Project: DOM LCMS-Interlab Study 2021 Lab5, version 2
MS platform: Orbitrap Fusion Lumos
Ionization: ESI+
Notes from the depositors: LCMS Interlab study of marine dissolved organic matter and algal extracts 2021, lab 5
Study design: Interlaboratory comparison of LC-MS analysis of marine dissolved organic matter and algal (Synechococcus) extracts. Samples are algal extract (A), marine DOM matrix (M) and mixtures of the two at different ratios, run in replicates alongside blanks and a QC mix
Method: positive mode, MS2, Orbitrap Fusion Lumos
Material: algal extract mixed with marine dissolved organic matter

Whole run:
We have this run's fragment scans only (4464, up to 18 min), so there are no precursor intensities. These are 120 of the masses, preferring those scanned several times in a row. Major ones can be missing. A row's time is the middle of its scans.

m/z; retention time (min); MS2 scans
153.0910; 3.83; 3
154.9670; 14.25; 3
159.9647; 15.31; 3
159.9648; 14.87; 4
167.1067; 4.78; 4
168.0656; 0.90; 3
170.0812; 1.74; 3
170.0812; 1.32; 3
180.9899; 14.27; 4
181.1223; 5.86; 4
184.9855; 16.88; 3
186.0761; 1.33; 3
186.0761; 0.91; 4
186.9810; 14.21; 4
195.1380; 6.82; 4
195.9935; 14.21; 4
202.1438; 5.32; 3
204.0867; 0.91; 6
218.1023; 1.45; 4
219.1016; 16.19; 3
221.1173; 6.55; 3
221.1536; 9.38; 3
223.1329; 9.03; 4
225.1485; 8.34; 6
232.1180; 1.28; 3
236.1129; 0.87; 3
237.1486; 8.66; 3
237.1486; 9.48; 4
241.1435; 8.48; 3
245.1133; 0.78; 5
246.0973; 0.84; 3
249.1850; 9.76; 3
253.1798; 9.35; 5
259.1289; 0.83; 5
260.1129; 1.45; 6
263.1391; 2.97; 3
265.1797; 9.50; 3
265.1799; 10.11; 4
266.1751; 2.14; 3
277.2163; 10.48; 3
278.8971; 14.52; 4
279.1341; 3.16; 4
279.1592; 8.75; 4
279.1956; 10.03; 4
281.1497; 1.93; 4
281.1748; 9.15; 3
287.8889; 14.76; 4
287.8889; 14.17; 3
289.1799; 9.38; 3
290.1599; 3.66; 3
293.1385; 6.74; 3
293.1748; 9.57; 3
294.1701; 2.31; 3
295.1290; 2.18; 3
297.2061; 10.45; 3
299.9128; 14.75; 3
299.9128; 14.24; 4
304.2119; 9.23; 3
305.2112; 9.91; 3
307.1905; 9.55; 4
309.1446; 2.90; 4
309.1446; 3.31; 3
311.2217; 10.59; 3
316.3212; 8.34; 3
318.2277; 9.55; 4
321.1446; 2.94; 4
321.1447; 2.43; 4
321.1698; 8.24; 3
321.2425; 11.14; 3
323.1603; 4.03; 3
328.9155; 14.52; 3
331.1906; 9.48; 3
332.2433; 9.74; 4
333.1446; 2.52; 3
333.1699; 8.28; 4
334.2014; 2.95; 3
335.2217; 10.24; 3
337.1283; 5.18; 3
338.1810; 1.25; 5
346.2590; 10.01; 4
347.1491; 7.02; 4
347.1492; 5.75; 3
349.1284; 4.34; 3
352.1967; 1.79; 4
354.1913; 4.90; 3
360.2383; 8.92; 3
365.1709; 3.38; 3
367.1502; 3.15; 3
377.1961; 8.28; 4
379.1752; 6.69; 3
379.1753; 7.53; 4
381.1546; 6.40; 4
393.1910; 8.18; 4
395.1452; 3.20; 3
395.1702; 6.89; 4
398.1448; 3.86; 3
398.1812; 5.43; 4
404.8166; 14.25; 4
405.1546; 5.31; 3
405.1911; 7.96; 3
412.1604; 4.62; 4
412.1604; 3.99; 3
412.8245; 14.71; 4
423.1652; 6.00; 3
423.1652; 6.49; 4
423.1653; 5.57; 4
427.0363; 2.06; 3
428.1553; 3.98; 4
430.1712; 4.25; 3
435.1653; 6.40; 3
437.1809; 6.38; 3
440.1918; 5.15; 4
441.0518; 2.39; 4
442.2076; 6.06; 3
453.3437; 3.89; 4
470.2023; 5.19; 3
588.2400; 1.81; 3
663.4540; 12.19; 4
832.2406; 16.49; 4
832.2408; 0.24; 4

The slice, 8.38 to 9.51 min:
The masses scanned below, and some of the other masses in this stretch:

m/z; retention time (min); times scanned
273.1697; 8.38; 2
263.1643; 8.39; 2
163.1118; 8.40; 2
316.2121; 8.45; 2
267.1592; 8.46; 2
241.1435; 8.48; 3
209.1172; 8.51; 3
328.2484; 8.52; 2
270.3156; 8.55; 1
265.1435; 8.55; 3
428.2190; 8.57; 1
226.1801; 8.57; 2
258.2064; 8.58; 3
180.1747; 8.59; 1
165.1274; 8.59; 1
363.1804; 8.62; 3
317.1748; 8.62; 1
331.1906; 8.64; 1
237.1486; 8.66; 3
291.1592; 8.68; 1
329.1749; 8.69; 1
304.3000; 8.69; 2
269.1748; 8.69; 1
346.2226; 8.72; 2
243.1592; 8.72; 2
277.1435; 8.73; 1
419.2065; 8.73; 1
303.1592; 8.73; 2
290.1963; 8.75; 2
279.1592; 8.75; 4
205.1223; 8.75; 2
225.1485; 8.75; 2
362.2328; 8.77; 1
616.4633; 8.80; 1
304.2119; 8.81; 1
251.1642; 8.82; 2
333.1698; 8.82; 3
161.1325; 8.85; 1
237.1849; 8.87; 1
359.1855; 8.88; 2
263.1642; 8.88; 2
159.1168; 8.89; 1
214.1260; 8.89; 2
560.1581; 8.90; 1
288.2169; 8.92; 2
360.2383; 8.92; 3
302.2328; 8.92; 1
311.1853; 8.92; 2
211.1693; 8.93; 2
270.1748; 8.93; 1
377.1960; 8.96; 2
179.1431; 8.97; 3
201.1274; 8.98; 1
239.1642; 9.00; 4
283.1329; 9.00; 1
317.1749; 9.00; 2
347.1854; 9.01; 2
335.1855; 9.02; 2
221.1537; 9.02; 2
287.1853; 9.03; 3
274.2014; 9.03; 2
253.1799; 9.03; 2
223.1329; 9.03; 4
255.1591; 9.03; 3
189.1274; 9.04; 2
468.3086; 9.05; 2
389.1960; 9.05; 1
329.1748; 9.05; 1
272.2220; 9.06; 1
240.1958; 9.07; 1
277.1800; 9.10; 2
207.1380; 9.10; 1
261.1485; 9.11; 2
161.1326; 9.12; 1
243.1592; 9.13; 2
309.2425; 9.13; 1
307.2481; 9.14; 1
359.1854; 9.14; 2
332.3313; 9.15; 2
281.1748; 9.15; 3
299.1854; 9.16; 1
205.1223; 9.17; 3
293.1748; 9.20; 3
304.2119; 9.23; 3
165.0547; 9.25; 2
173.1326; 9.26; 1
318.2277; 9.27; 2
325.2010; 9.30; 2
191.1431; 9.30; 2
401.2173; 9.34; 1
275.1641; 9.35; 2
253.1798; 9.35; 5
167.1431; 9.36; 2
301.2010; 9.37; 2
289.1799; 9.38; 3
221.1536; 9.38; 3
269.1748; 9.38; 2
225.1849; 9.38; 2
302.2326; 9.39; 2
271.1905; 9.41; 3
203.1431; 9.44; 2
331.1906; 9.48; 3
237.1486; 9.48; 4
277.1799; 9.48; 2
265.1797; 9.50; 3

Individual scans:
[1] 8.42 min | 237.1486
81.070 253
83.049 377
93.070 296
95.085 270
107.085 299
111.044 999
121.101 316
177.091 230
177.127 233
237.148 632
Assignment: Ion formula C14H21O3+; adduct and structure open.
Annotated peaks: m/z 81.070 C6H9+; m/z 83.049 C5H7O+; m/z 93.070 C7H9+; m/z 95.085 C7H11+; m/z 107.085 C8H11+; m/z 111.044 C6H7O2+; m/z 121.101 C9H13+; m/z 177.091 C11H13O2+ loss of C3H8O; m/z 177.127 C12H17O+ loss of C2H4O2; m/z 237.148 C14H21O3+ (precursor)

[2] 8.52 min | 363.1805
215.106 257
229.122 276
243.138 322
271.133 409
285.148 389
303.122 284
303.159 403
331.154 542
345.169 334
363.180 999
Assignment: Likely formula C20H26O6 ([M+H]+, ion C20H27O6+).
Annotated peaks: m/z 215.106 C14H15O2+; m/z 229.122 C15H17O2+; m/z 243.138 C16H19O2+; m/z 271.133 C17H19O3+ loss of C3H8O3; m/z 285.148 C18H21O3+ loss of C2H6O3; m/z 303.122 C17H19O5+ loss of C3H8O; m/z 303.159 C18H23O4+ loss of C2H4O2; m/z 331.154 C19H23O5+ loss of CH4O; m/z 345.169 C20H25O5+ loss of H2O; m/z 363.180 C20H27O6+ (precursor)

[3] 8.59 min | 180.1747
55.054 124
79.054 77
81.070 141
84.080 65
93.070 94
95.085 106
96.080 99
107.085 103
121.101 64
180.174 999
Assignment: Ion formula C12H22N+; adduct and structure open. May be an in-source fragment.
Annotated peaks: m/z 55.054 C4H7+; m/z 79.054 C6H7+; m/z 81.070 C6H9+ loss of C6H13N; m/z 84.080 C5H10N+ loss of C7H12; m/z 93.070 C7H9+ loss of C5H13N; m/z 95.085 C7H11+ loss of C5H11N; m/z 96.080 C6H10N+ loss of C6H12; m/z 107.085 C8H11+ loss of C4H11N; m/z 121.101 C9H13+ loss of C3H9N; m/z 180.174 C12H22N+ (precursor)

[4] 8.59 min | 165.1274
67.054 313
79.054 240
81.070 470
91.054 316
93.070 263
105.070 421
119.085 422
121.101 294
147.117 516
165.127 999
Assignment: Ion formula C11H17O+; adduct and structure open. Likely class: Organooxygen compounds. May be an in-source fragment.
Annotated peaks: m/z 67.054 C5H7+ loss of C6H10O; m/z 79.054 C6H7+ loss of C5H10O; m/z 81.070 C6H9+ loss of C5H8O; m/z 91.054 C7H7+ loss of C4H10O; m/z 93.070 C7H9+ loss of C4H8O; m/z 105.070 C8H9+ loss of C3H8O; m/z 119.085 C9H11+ loss of C2H6O; m/z 121.101 C9H13+ loss of C2H4O; m/z 147.117 C11H15+ loss of H2O; m/z 165.127 C11H17O+ (precursor)

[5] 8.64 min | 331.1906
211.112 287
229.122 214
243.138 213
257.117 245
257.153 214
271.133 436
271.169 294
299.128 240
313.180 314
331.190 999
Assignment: Ion formula C20H27O4+; adduct and structure open.
Annotated peaks: m/z 211.112 C15H15O+; m/z 229.122 C15H17O2+; m/z 243.138 C16H19O2+ loss of C4H8O2; m/z 257.117 C16H17O3+ loss of C4H10O; m/z 257.153 C17H21O2+ loss of C3H6O2; m/z 271.133 C17H19O3+ loss of C3H8O; m/z 271.169 C18H23O2+ loss of C2H4O2; m/z 313.180 C20H25O3+ loss of H2O; m/z 331.190 C20H27O4+ (precursor)

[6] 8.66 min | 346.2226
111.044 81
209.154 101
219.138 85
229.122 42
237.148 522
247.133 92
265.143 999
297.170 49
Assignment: Ion formula C17H32NO6+; adduct and structure open.
Annotated peaks: m/z 111.044 C6H7O2+; m/z 209.154 C13H21O2+; m/z 219.138 C14H19O2+; m/z 229.122 C15H17O2+; m/z 237.148 C14H21O3+; m/z 247.133 C15H19O3+; m/z 265.143 C15H21O4+; m/z 297.170 C16H25O5+

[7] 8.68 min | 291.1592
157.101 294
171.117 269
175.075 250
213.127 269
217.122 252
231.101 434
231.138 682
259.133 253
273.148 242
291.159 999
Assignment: Ion formula C17H23O4+; adduct and structure open.
Annotated peaks: m/z 157.101 C12H13+; m/z 171.117 C13H15+; m/z 175.075 C11H11O2+; m/z 213.127 C15H17O+ loss of C2H6O3; m/z 217.122 C14H17O2+ loss of C3H6O2; m/z 231.101 C14H15O3+ loss of C3H8O; m/z 231.138 C15H19O2+ loss of C2H4O2; m/z 259.133 C16H19O3+ loss of CH4O; m/z 273.148 C17H21O3+ loss of H2O; m/z 291.159 C17H23O4+ (precursor)

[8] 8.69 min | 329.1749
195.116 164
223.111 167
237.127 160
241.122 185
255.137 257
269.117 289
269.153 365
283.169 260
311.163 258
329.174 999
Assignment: Ion formula C20H25O4+; adduct and structure open.
Annotated peaks: m/z 195.116 C15H15+; m/z 223.111 C16H15O+; m/z 237.127 C17H17O+ loss of C3H8O3; m/z 241.122 C16H17O2+ loss of C4H8O2; m/z 255.137 C17H19O2+ loss of C3H6O2; m/z 269.117 C17H17O3+ loss of C3H8O; m/z 269.153 C18H21O2+ loss of C2H4O2; m/z 283.169 C19H23O2+ loss of CH2O2; m/z 311.163 C20H23O3+ loss of H2O; m/z 329.174 C20H25O4+ (precursor)

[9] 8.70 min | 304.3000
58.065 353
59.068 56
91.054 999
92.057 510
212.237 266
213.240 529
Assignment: Benzododecinium, CCCCCCCCCCCC[N+](C)(C)Cc1ccccc1 or a close isomer (C21H38N, [M]+). Likely class: Benzene and substituted derivatives.
Annotated peaks: m/z 58.065 C3H8N+; m/z 91.054 C7H7+; m/z 212.237 C14H30N+ loss of C7H8

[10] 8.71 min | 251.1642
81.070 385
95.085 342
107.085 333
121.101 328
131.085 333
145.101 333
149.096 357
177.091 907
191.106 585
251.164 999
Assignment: Ion formula C15H23O3+; adduct and structure open.
Annotated peaks: m/z 81.070 C6H9+; m/z 95.085 C7H11+; m/z 107.085 C8H11+; m/z 121.101 C9H13+; m/z 131.085 C10H11+; m/z 145.101 C11H13+; m/z 149.096 C10H13O+; m/z 177.091 C11H13O2+ loss of C4H10O; m/z 191.106 C12H15O2+ loss of C3H8O; m/z 251.164 C15H23O3+ (precursor)

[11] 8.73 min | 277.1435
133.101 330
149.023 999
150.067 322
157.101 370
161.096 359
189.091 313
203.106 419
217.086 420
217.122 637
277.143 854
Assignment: Ion formula C16H21O4+; adduct and structure open.
Annotated peaks: m/z 133.101 C10H13+; m/z 149.023 C8H5O3+; m/z 150.067 C9H10O2+•; m/z 157.101 C12H13+; m/z 161.096 C11H13O+; m/z 189.091 C12H13O2+ loss of C4H8O2; m/z 203.106 C13H15O2+ loss of C3H6O2; m/z 217.086 C13H13O3+ loss of C3H8O; m/z 217.122 C14H17O2+ loss of C2H4O2; m/z 277.143 C16H21O4+ (precursor)

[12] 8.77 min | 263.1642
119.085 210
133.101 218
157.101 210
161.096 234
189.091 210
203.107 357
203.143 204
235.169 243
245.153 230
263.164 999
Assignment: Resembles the [M+H]+ spectrum of Damsin (C=C1C(=O)OC2C1CCC(C)C1CCC(=O)C12C, m/z 249.1485); the precursor differs by +CH2. So [M+H]+ of C16H22O3. The formula is firmer than the structure.
Annotated peaks: m/z 119.085 C9H11+; m/z 133.101 C10H13+; m/z 157.101 C12H13+; m/z 161.096 C11H13O+; m/z 189.091 C12H13O2+ loss of C4H10O; m/z 203.107 C13H15O2+ loss of C3H8O; m/z 203.143 C14H19O+ loss of C2H4O2; m/z 245.153 C16H21O2+ loss of H2O; m/z 263.164 C16H23O3+ (precursor)

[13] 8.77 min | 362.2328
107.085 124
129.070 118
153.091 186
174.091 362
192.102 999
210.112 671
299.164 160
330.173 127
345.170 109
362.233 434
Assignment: Ion formula C21H32NO4+; adduct and structure open.
Annotated peaks: m/z 107.085 C8H11+; m/z 129.070 C10H9+; m/z 153.091 C9H13O2+; m/z 174.091 C11H12NO+; m/z 192.102 C11H14NO2+; m/z 210.112 C11H16NO3+; m/z 299.164 C19H23O3+; m/z 362.233 C21H32NO4+ (precursor)

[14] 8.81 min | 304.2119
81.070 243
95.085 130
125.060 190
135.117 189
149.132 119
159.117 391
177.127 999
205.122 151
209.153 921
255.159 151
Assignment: Ion formula C15H30NO5+; adduct and structure open.
Annotated peaks: m/z 81.070 C6H9+; m/z 95.085 C7H11+; m/z 125.060 C7H9O2+; m/z 135.117 C10H15+; m/z 149.132 C11H17+; m/z 159.117 C12H15+; m/z 177.127 C12H17O+; m/z 205.122 C13H17O2+; m/z 209.153 C13H21O2+; m/z 255.159 C14H23O4+

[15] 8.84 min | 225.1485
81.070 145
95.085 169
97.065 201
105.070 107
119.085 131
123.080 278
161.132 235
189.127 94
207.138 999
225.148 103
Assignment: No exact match. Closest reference: FA 18:2;O3 ([M+H-2H2O]+ 293.2111), shifted by -68.0626 (-C5H8). Ion formula C13H21O3+. The link is tentative.
Annotated peaks: m/z 81.070 C6H9+; m/z 95.085 C7H11+; m/z 97.065 C6H9O+; m/z 105.070 C8H9+; m/z 119.085 C9H11+; m/z 123.080 C8H11O+; m/z 161.132 C12H17+ loss of CH2O2 + H2O; m/z 189.127 C13H17O+ loss of 2 H2O; m/z 207.138 C13H19O2+ loss of H2O; m/z 225.148 C13H21O3+ (precursor)

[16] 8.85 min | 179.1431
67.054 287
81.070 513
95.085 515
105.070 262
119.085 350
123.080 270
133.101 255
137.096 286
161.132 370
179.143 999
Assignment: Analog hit: 12-Hydroxy lauric acid | O=C(O)CCCCCCCCCCCO | [M+H-2H2O]+ | delta -2.0157 | -H2. Ion formula C12H19O+. The link is tentative.
Annotated peaks: m/z 67.054 C5H7+; m/z 81.070 C6H9+ loss of C6H10O; m/z 95.085 C7H11+ loss of C5H8O; m/z 105.070 C8H9+ loss of C4H10O; m/z 119.085 C9H11+ loss of C3H8O; m/z 123.080 C8H11O+ loss of C4H8; m/z 133.101 C10H13+ loss of C2H6O; m/z 137.096 C9H13O+ loss of C3H6; m/z 161.132 C12H17+ loss of H2O; m/z 179.143 C12H19O+ (precursor)

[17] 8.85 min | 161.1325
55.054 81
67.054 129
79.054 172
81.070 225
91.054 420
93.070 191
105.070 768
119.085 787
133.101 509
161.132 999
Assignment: Ion formula C12H17+; adduct and structure open.
Annotated peaks: m/z 55.054 C4H7+; m/z 67.054 C5H7+ loss of C7H10; m/z 79.054 C6H7+ loss of C6H10; m/z 81.070 C6H9+ loss of C6H8; m/z 91.054 C7H7+ loss of C5H10; m/z 93.070 C7H9+ loss of C5H8; m/z 105.070 C8H9+ loss of C4H8; m/z 119.085 C9H11+ loss of C3H6; m/z 133.101 C10H13+ loss of C2H4; m/z 161.132 C12H17+ (precursor)

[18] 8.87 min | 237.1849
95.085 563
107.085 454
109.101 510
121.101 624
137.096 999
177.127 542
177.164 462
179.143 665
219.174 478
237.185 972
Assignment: Ion formula C15H25O2+; adduct and structure open.
Annotated peaks: m/z 95.085 C7H11+; m/z 107.085 C8H11+; m/z 109.101 C8H13+; m/z 121.101 C9H13+; m/z 137.096 C9H13O+; m/z 177.127 C12H17O+ loss of C3H8O; m/z 177.164 C13H21+ loss of C2H4O2; m/z 179.143 C12H19O+ loss of C3H6O; m/z 219.174 C15H23O+ loss of H2O; m/z 237.185 C15H25O2+ (precursor)

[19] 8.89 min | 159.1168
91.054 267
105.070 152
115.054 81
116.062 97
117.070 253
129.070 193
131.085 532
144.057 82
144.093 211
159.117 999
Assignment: Ion formula C12H15+; adduct and structure open.
Annotated peaks: m/z 91.054 C7H7+ loss of C5H8; m/z 105.070 C8H9+ loss of C4H6; m/z 115.054 C9H7+ loss of C3H8; m/z 116.062 C9H8+•; m/z 117.070 C9H9+ loss of C3H6; m/z 129.070 C10H9+ loss of C2H6; m/z 131.085 C10H11+ loss of C2H4; m/z 144.093 C11H12+•; m/z 159.117 C12H15+ (precursor)

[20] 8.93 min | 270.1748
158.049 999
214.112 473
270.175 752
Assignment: Likely formula C12H23N5S ([M+H]+, ion C12H24N5S+). Likely class: Triazines.
Annotated peaks: m/z 214.112 C8H16N5S+ loss of C4H8; m/z 270.175 C12H24N5S+ (precursor)
Structure candidates for C12H23N5S [M+H]+, most likely first: 0.48 CSc1nc(NC(C)(C)C)nc(NC(C)(C)C)n1; 0.52 something else

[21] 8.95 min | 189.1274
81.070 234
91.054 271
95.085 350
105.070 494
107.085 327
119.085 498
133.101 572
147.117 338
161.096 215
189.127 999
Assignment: Ion formula C13H17O+; adduct and structure open.
Annotated peaks: m/z 81.070 C6H9+; m/z 91.054 C7H7+ loss of C6H10O; m/z 95.085 C7H11+ loss of C6H6O; m/z 105.070 C8H9+ loss of C5H8O; m/z 107.085 C8H11+ loss of C5H6O; m/z 119.085 C9H11+ loss of C4H6O; m/z 133.101 C10H13+ loss of C3H4O; m/z 147.117 C11H15+ loss of C2H2O; m/z 161.096 C11H13O+ loss of C2H4; m/z 189.127 C13H17O+ (precursor)

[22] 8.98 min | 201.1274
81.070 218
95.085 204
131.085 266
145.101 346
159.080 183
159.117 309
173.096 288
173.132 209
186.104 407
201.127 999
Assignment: Ion formula C14H17O+; adduct and structure open.
Annotated peaks: m/z 81.070 C6H9+; m/z 95.085 C7H11+; m/z 131.085 C10H11+ loss of C4H6O; m/z 145.101 C11H13+ loss of C3H4O; m/z 159.080 C11H11O+ loss of C3H6; m/z 159.117 C12H15+ loss of C2H2O; m/z 173.096 C12H13O+ loss of C2H4; m/z 173.132 C13H17+ loss of CO; m/z 186.104 C13H14O+•; m/z 201.127 C14H17O+ (precursor)

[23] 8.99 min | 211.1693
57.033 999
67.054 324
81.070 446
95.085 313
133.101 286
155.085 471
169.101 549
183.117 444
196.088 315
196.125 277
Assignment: Likely formula C13H22O2 ([M+H]+, ion C13H23O2+).
Annotated peaks: m/z 57.033 C3H5O+; m/z 67.054 C5H7+; m/z 81.070 C6H9+; m/z 95.085 C7H11+; m/z 133.101 C10H13+

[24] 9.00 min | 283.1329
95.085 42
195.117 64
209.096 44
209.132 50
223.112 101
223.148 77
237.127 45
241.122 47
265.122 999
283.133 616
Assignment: Ion formula C18H19O3+; adduct and structure open.
Annotated peaks: m/z 95.085 C7H11+; m/z 195.117 C15H15+ loss of C3H4O3; m/z 209.096 C15H13O+ loss of C3H6O2; m/z 209.132 C16H17+ loss of C2H2O3; m/z 223.112 C16H15O+ loss of C2H4O2; m/z 237.127 C17H17O+ loss of CH2O2; m/z 241.122 C16H17O2+ loss of C2H2O; m/z 265.122 C18H17O2+ loss of H2O; m/z 283.133 C18H19O3+ (precursor)

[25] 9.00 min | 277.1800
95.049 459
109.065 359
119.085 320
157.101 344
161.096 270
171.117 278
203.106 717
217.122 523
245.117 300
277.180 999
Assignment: Ion formula C17H25O3+; adduct and structure open.
Annotated peaks: m/z 95.049 C6H7O+; m/z 109.065 C7H9O+; m/z 119.085 C9H11+; m/z 157.101 C12H13+; m/z 161.096 C11H13O+; m/z 171.117 C13H15+; m/z 203.106 C13H15O2+ loss of C4H10O; m/z 217.122 C14H17O2+ loss of C3H8O; m/z 277.180 C17H25O3+ (precursor)

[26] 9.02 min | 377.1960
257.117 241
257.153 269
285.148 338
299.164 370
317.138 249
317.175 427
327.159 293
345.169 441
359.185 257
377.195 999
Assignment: Ion formula C21H29O6+; adduct and structure open.
Annotated peaks: m/z 257.117 C16H17O3+; m/z 257.153 C17H21O2+; m/z 285.148 C18H21O3+ loss of C3H8O3; m/z 299.164 C19H23O3+ loss of C2H6O3; m/z 317.138 C18H21O5+ loss of C3H8O; m/z 317.175 C19H25O4+ loss of C2H4O2; m/z 327.159 C20H23O4+; m/z 345.169 C20H25O5+ loss of CH4O; m/z 359.185 C21H27O5+ loss of H2O; m/z 377.195 C21H29O6+ (precursor)

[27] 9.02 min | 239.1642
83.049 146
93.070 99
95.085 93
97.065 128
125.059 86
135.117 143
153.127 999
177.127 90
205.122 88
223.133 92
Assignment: Ion formula C14H23O3+; adduct and structure open.
Annotated peaks: m/z 83.049 C5H7O+; m/z 93.070 C7H9+; m/z 95.085 C7H11+; m/z 97.065 C6H9O+; m/z 125.059 C7H9O2+; m/z 135.117 C10H15+; m/z 153.127 C10H17O+ loss of C4H6O2; m/z 177.127 C12H17O+ loss of C2H6O2; m/z 205.122 C13H17O2+; m/z 223.133 C13H19O3+ loss of CH4

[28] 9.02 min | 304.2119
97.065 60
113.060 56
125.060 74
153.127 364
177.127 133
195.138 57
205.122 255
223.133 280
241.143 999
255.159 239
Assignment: Ion formula C15H30NO5+; adduct and structure open.
Annotated peaks: m/z 97.065 C6H9O+; m/z 113.060 C6H9O2+; m/z 125.060 C7H9O2+; m/z 153.127 C10H17O+; m/z 177.127 C12H17O+; m/z 195.138 C12H19O2+; m/z 205.122 C13H17O2+; m/z 223.133 C13H19O3+; m/z 241.143 C13H21O4+; m/z 255.159 C14H23O4+

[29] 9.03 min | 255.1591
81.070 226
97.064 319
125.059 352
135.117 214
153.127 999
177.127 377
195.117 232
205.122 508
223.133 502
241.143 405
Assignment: Ion formula C14H23O4+; adduct and structure open.
Annotated peaks: m/z 81.070 C6H9+; m/z 97.064 C6H9O+; m/z 125.059 C7H9O2+; m/z 135.117 C10H15+; m/z 153.127 C10H17O+; m/z 177.127 C12H17O+ loss of C2H6O3; m/z 205.122 C13H17O2+; m/z 223.133 C13H19O3+ loss of CH4O; m/z 241.143 C13H21O4+ loss of CH2

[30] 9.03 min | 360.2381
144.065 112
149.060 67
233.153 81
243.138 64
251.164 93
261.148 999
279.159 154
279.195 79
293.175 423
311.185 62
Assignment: Likely formula C18H30O6 ([M+NH4]+, ion C18H34NO6+).
Annotated peaks: m/z 149.060 C9H9O2+; m/z 233.153 C15H21O2+; m/z 243.138 C16H19O2+; m/z 251.164 C15H23O3+; m/z 261.148 C16H21O3+; m/z 279.159 C16H23O4+; m/z 279.195 C17H27O3+; m/z 293.175 C17H25O4+; m/z 311.185 C17H27O5+

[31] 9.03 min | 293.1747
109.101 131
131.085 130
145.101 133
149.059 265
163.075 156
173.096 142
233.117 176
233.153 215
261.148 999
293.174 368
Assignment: Ion formula C17H25O4+; adduct and structure open.
Annotated peaks: m/z 109.101 C8H13+; m/z 131.085 C10H11+; m/z 145.101 C11H13+; m/z 149.059 C9H9O2+; m/z 163.075 C10H11O2+; m/z 173.096 C12H13O+; m/z 233.117 C14H17O3+ loss of C3H8O; m/z 233.153 C15H21O2+ loss of C2H4O2; m/z 261.148 C16H21O3+ loss of CH4O; m/z 293.174 C17H25O4+ (precursor)

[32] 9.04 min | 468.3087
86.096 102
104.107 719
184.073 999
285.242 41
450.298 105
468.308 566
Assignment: [M+H]+ of LPC 14:0, C22H46NO7P (rule-based lipid annotation). The spectrum gives chain length, not branching or attachment site.
Annotated peaks: m/z 86.096 C5H12N+; m/z 104.107 C5H14NO+; m/z 184.073 C5H15NO4P+; m/z 285.242 C17H33O3+; m/z 450.298 C22H45NO6P+ loss of H2O; m/z 468.308 C22H47NO7P+ (precursor)

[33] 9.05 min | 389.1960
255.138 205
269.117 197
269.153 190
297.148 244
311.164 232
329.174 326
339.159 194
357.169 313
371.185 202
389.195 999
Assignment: Ion formula C22H29O6+; adduct and structure open.
Annotated peaks: m/z 255.138 C17H19O2+; m/z 269.117 C17H17O3+; m/z 269.153 C18H21O2+; m/z 297.148 C19H21O3+ loss of C3H8O3; m/z 311.164 C20H23O3+ loss of C2H6O3; m/z 329.174 C20H25O4+ loss of C2H4O2; m/z 339.159 C21H23O4+; m/z 357.169 C21H25O5+ loss of CH4O; m/z 371.185 C22H27O5+ loss of H2O; m/z 389.195 C22H29O6+ (precursor)

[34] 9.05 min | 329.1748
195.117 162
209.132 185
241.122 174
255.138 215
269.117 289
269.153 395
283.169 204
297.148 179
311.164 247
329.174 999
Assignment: Ion formula C20H25O4+; adduct and structure open.
Annotated peaks: m/z 195.117 C15H15+; m/z 209.132 C16H17+; m/z 241.122 C16H17O2+ loss of C4H8O2; m/z 255.138 C17H19O2+ loss of C3H6O2; m/z 269.117 C17H17O3+ loss of C3H8O; m/z 269.153 C18H21O2+ loss of C2H4O2; m/z 283.169 C19H23O2+ loss of CH2O2; m/z 297.148 C19H21O3+ loss of CH4O; m/z 311.164 C20H23O3+ loss of H2O; m/z 329.174 C20H25O4+ (precursor)

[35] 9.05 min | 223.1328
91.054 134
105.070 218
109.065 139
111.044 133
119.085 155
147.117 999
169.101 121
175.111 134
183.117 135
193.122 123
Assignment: Ion formula C13H19O3+; adduct and structure open.
Annotated peaks: m/z 91.054 C7H7+; m/z 105.070 C8H9+; m/z 109.065 C7H9O+; m/z 111.044 C6H7O2+; m/z 119.085 C9H11+; m/z 147.117 C11H15+ loss of C2H4O3; m/z 169.101 C13H13+ loss of 3 H2O; m/z 175.111 C12H15O+ loss of CH4O2; m/z 193.122 C12H17O2+ loss of CH2O

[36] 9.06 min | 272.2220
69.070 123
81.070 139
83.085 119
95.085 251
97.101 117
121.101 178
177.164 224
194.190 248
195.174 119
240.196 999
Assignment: Ion formula C15H30NO3+; adduct and structure open.
Annotated peaks: m/z 69.070 C5H9+; m/z 81.070 C6H9+; m/z 83.085 C6H11+; m/z 95.085 C7H11+; m/z 97.101 C7H13+; m/z 121.101 C9H13+; m/z 177.164 C13H21+; m/z 194.190 C13H24N+ loss of C2H6O3; m/z 195.174 C13H23O+ loss of C2H7NO2; m/z 240.196 C14H26NO2+ loss of CH4O

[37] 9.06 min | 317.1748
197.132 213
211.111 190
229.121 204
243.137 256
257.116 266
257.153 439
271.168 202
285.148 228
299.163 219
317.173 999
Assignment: Ion formula C19H25O4+; adduct and structure open.
Annotated peaks: m/z 197.132 C15H17+; m/z 211.111 C15H15O+; m/z 229.121 C15H17O2+ loss of C4H8O2; m/z 243.137 C16H19O2+ loss of C3H6O2; m/z 257.116 C16H17O3+ loss of C3H8O; m/z 257.153 C17H21O2+ loss of C2H4O2; m/z 271.168 C18H23O2+ loss of CH2O2; m/z 285.148 C18H21O3+ loss of CH4O; m/z 299.163 C19H23O3+ loss of H2O; m/z 317.173 C19H25O4+ (precursor)

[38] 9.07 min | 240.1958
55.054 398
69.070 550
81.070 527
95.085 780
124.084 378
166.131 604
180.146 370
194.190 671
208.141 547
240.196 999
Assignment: Ion formula C14H26NO2+; adduct and structure open.
Annotated peaks: m/z 55.054 C4H7+; m/z 69.070 C5H9+; m/z 81.070 C6H9+; m/z 95.085 C7H11+; m/z 194.190 C13H24N+ loss of CH2O2; m/z 240.196 C14H26NO2+ (precursor)

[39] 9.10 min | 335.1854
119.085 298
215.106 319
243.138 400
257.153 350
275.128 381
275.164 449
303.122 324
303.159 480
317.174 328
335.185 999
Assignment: Ion formula C19H27O5+; adduct and structure open.
Annotated peaks: m/z 119.085 C9H11+; m/z 215.106 C14H15O2+; m/z 243.138 C16H19O2+ loss of C3H8O3; m/z 257.153 C17H21O2+ loss of C2H6O3; m/z 275.128 C16H19O4+ loss of C3H8O; m/z 275.164 C17H23O3+ loss of C2H4O2; m/z 303.159 C18H23O4+ loss of CH4O; m/z 317.174 C19H25O4+ loss of H2O; m/z 335.185 C19H27O5+ (precursor)

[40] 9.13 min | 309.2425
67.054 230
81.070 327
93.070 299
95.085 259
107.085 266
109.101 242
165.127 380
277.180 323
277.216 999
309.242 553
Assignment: Ion formula C19H33O3+; adduct and structure open.
Annotated peaks: m/z 67.054 C5H7+; m/z 81.070 C6H9+; m/z 93.070 C7H9+; m/z 95.085 C7H11+; m/z 107.085 C8H11+; m/z 109.101 C8H13+; m/z 165.127 C11H17O+; m/z 277.216 C18H29O2+ loss of CH4O; m/z 309.242 C19H33O3+ (precursor)

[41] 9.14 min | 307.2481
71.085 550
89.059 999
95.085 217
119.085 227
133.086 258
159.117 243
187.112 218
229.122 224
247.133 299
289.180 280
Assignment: Likely formula C16H34O5 ([M+H]+, ion C16H35O5+).
Annotated peaks: m/z 71.085 C5H11+; m/z 89.059 C4H9O2+; m/z 95.085 C7H11+; m/z 119.085 C9H11+; m/z 133.086 C6H13O3+; m/z 159.117 C12H15+

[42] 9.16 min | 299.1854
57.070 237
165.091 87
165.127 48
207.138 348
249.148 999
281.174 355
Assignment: Ion formula C16H27O5+; adduct and structure open.
Annotated peaks: m/z 57.070 C4H9+; m/z 165.091 C10H13O2+; m/z 165.127 C11H17O+; m/z 207.138 C13H19O2+ loss of C3H8O3; m/z 249.148 C15H21O3+; m/z 281.174 C16H25O4+ loss of H2O

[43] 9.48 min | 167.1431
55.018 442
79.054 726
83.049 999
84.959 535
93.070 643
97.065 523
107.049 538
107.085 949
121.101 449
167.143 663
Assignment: Likely formula C11H18O ([M+H]+, ion C11H19O+).
Annotated peaks: m/z 55.018 C3H3O+; m/z 79.054 C6H7+ loss of C5H12O; m/z 83.049 C5H7O+ loss of C6H12; m/z 93.070 C7H9+ loss of C4H10O; m/z 97.065 C6H9O+ loss of C5H10; m/z 107.085 C8H11+ loss of C3H8O; m/z 121.101 C9H13+ loss of C2H6O; m/z 167.143 C11H19O+ (precursor)
Structure candidates for C11H18O [M+H]+, most likely first: 0.25 2,4-Undecadienal, CCCCCCC=CC=CC=O; 0.11 undec-4-en-1-yn-3-ol, C#CC(O)C=CCCCCCC; 0.64 something else

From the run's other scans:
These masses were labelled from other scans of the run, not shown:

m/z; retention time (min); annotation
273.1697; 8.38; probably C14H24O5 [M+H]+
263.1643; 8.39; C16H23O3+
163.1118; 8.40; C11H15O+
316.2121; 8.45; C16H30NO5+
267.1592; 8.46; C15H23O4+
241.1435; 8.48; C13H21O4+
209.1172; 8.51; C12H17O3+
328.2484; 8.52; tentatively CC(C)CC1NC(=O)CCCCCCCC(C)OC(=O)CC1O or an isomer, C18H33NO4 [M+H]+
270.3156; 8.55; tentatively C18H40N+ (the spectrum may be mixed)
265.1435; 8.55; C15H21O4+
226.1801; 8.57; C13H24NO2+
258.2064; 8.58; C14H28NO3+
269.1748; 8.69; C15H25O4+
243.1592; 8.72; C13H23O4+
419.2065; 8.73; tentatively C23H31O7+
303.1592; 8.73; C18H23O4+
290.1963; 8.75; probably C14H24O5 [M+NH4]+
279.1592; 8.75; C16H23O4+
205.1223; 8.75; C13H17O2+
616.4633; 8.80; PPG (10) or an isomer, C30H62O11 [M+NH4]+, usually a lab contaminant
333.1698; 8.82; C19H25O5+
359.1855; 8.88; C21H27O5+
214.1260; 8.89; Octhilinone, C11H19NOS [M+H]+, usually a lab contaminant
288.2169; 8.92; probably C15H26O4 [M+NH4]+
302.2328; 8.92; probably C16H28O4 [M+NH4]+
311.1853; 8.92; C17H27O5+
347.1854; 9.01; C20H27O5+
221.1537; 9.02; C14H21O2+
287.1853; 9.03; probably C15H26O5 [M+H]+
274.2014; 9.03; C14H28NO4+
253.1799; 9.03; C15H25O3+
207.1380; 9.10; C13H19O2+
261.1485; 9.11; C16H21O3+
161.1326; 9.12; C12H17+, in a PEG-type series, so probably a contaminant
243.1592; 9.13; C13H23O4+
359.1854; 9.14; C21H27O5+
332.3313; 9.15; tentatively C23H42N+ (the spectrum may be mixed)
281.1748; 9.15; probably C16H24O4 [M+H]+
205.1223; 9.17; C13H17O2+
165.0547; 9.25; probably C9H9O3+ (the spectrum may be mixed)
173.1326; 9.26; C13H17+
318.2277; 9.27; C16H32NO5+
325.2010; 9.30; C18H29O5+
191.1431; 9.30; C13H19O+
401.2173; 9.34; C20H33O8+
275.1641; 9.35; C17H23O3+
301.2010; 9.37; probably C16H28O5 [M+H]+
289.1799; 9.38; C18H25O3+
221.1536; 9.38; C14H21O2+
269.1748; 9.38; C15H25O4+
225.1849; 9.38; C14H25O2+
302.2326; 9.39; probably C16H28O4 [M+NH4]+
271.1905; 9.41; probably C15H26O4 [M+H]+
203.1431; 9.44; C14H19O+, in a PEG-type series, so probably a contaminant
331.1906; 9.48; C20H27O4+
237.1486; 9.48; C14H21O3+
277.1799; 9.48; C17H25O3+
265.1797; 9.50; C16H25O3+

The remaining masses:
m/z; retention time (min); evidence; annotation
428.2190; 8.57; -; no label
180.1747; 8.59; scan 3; C12H22N+
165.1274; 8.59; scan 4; C11H17O+
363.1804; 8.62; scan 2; probably C20H26O6 [M+H]+
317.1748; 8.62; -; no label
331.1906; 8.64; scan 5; C20H27O4+
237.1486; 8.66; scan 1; C14H21O3+
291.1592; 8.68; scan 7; C17H23O4+
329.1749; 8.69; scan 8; C20H25O4+
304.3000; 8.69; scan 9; Benzododecinium or an isomer, C21H38N [M]+, usually a lab contaminant
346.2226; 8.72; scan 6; C17H32NO6+
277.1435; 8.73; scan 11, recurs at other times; C16H21O4+ (perhaps background, or a peak's tail)
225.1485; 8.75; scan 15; C13H21O3+
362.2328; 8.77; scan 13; C21H32NO4+
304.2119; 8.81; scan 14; C15H30NO5+
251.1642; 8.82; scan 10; C15H23O3+
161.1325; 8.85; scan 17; C12H17+
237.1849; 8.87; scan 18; C15H25O2+
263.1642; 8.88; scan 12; probably C16H22O3 [M+H]+
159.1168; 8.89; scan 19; C12H15+, in a PEG-type series, so probably a contaminant
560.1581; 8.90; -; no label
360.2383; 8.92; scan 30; probably C18H30O6 [M+NH4]+
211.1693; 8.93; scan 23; probably C13H22O2 [M+H]+
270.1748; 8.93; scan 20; probably C12H23N5S [M+H]+
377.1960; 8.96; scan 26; C21H29O6+
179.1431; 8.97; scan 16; C12H19O+
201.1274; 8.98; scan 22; C14H17O+
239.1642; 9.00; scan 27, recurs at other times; C14H23O3+ (perhaps background, or a peak's tail)
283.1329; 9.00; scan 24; C18H19O3+
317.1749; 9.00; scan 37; C19H25O4+
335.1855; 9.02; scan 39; C19H27O5+
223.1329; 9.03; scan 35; C13H19O3+
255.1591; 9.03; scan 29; C14H23O4+
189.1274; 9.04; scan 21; C13H17O+
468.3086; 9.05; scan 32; LPC 14:0, C22H46NO7P [M+H]+
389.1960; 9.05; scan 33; C22H29O6+
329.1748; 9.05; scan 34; C20H25O4+
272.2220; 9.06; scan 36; C15H30NO3+
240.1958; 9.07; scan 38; C14H26NO2+
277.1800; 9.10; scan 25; C17H25O3+
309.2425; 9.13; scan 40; C19H33O3+
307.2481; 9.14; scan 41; probably C16H34O5 [M+H]+
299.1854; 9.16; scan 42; C16H27O5+
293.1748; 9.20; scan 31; C17H25O4+
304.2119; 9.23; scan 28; C15H30NO5+
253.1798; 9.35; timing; probably [M+H-H2O]+ of the molecule that gives 271.1905 (C15H26O4)
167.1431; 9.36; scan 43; probably C11H18O [M+H]+

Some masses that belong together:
- At 9.41 min, 2 masses probably come from one molecule, C15H26O4: 271.1905 [M+H]+ and 253.1798 [M+H-H2O]+.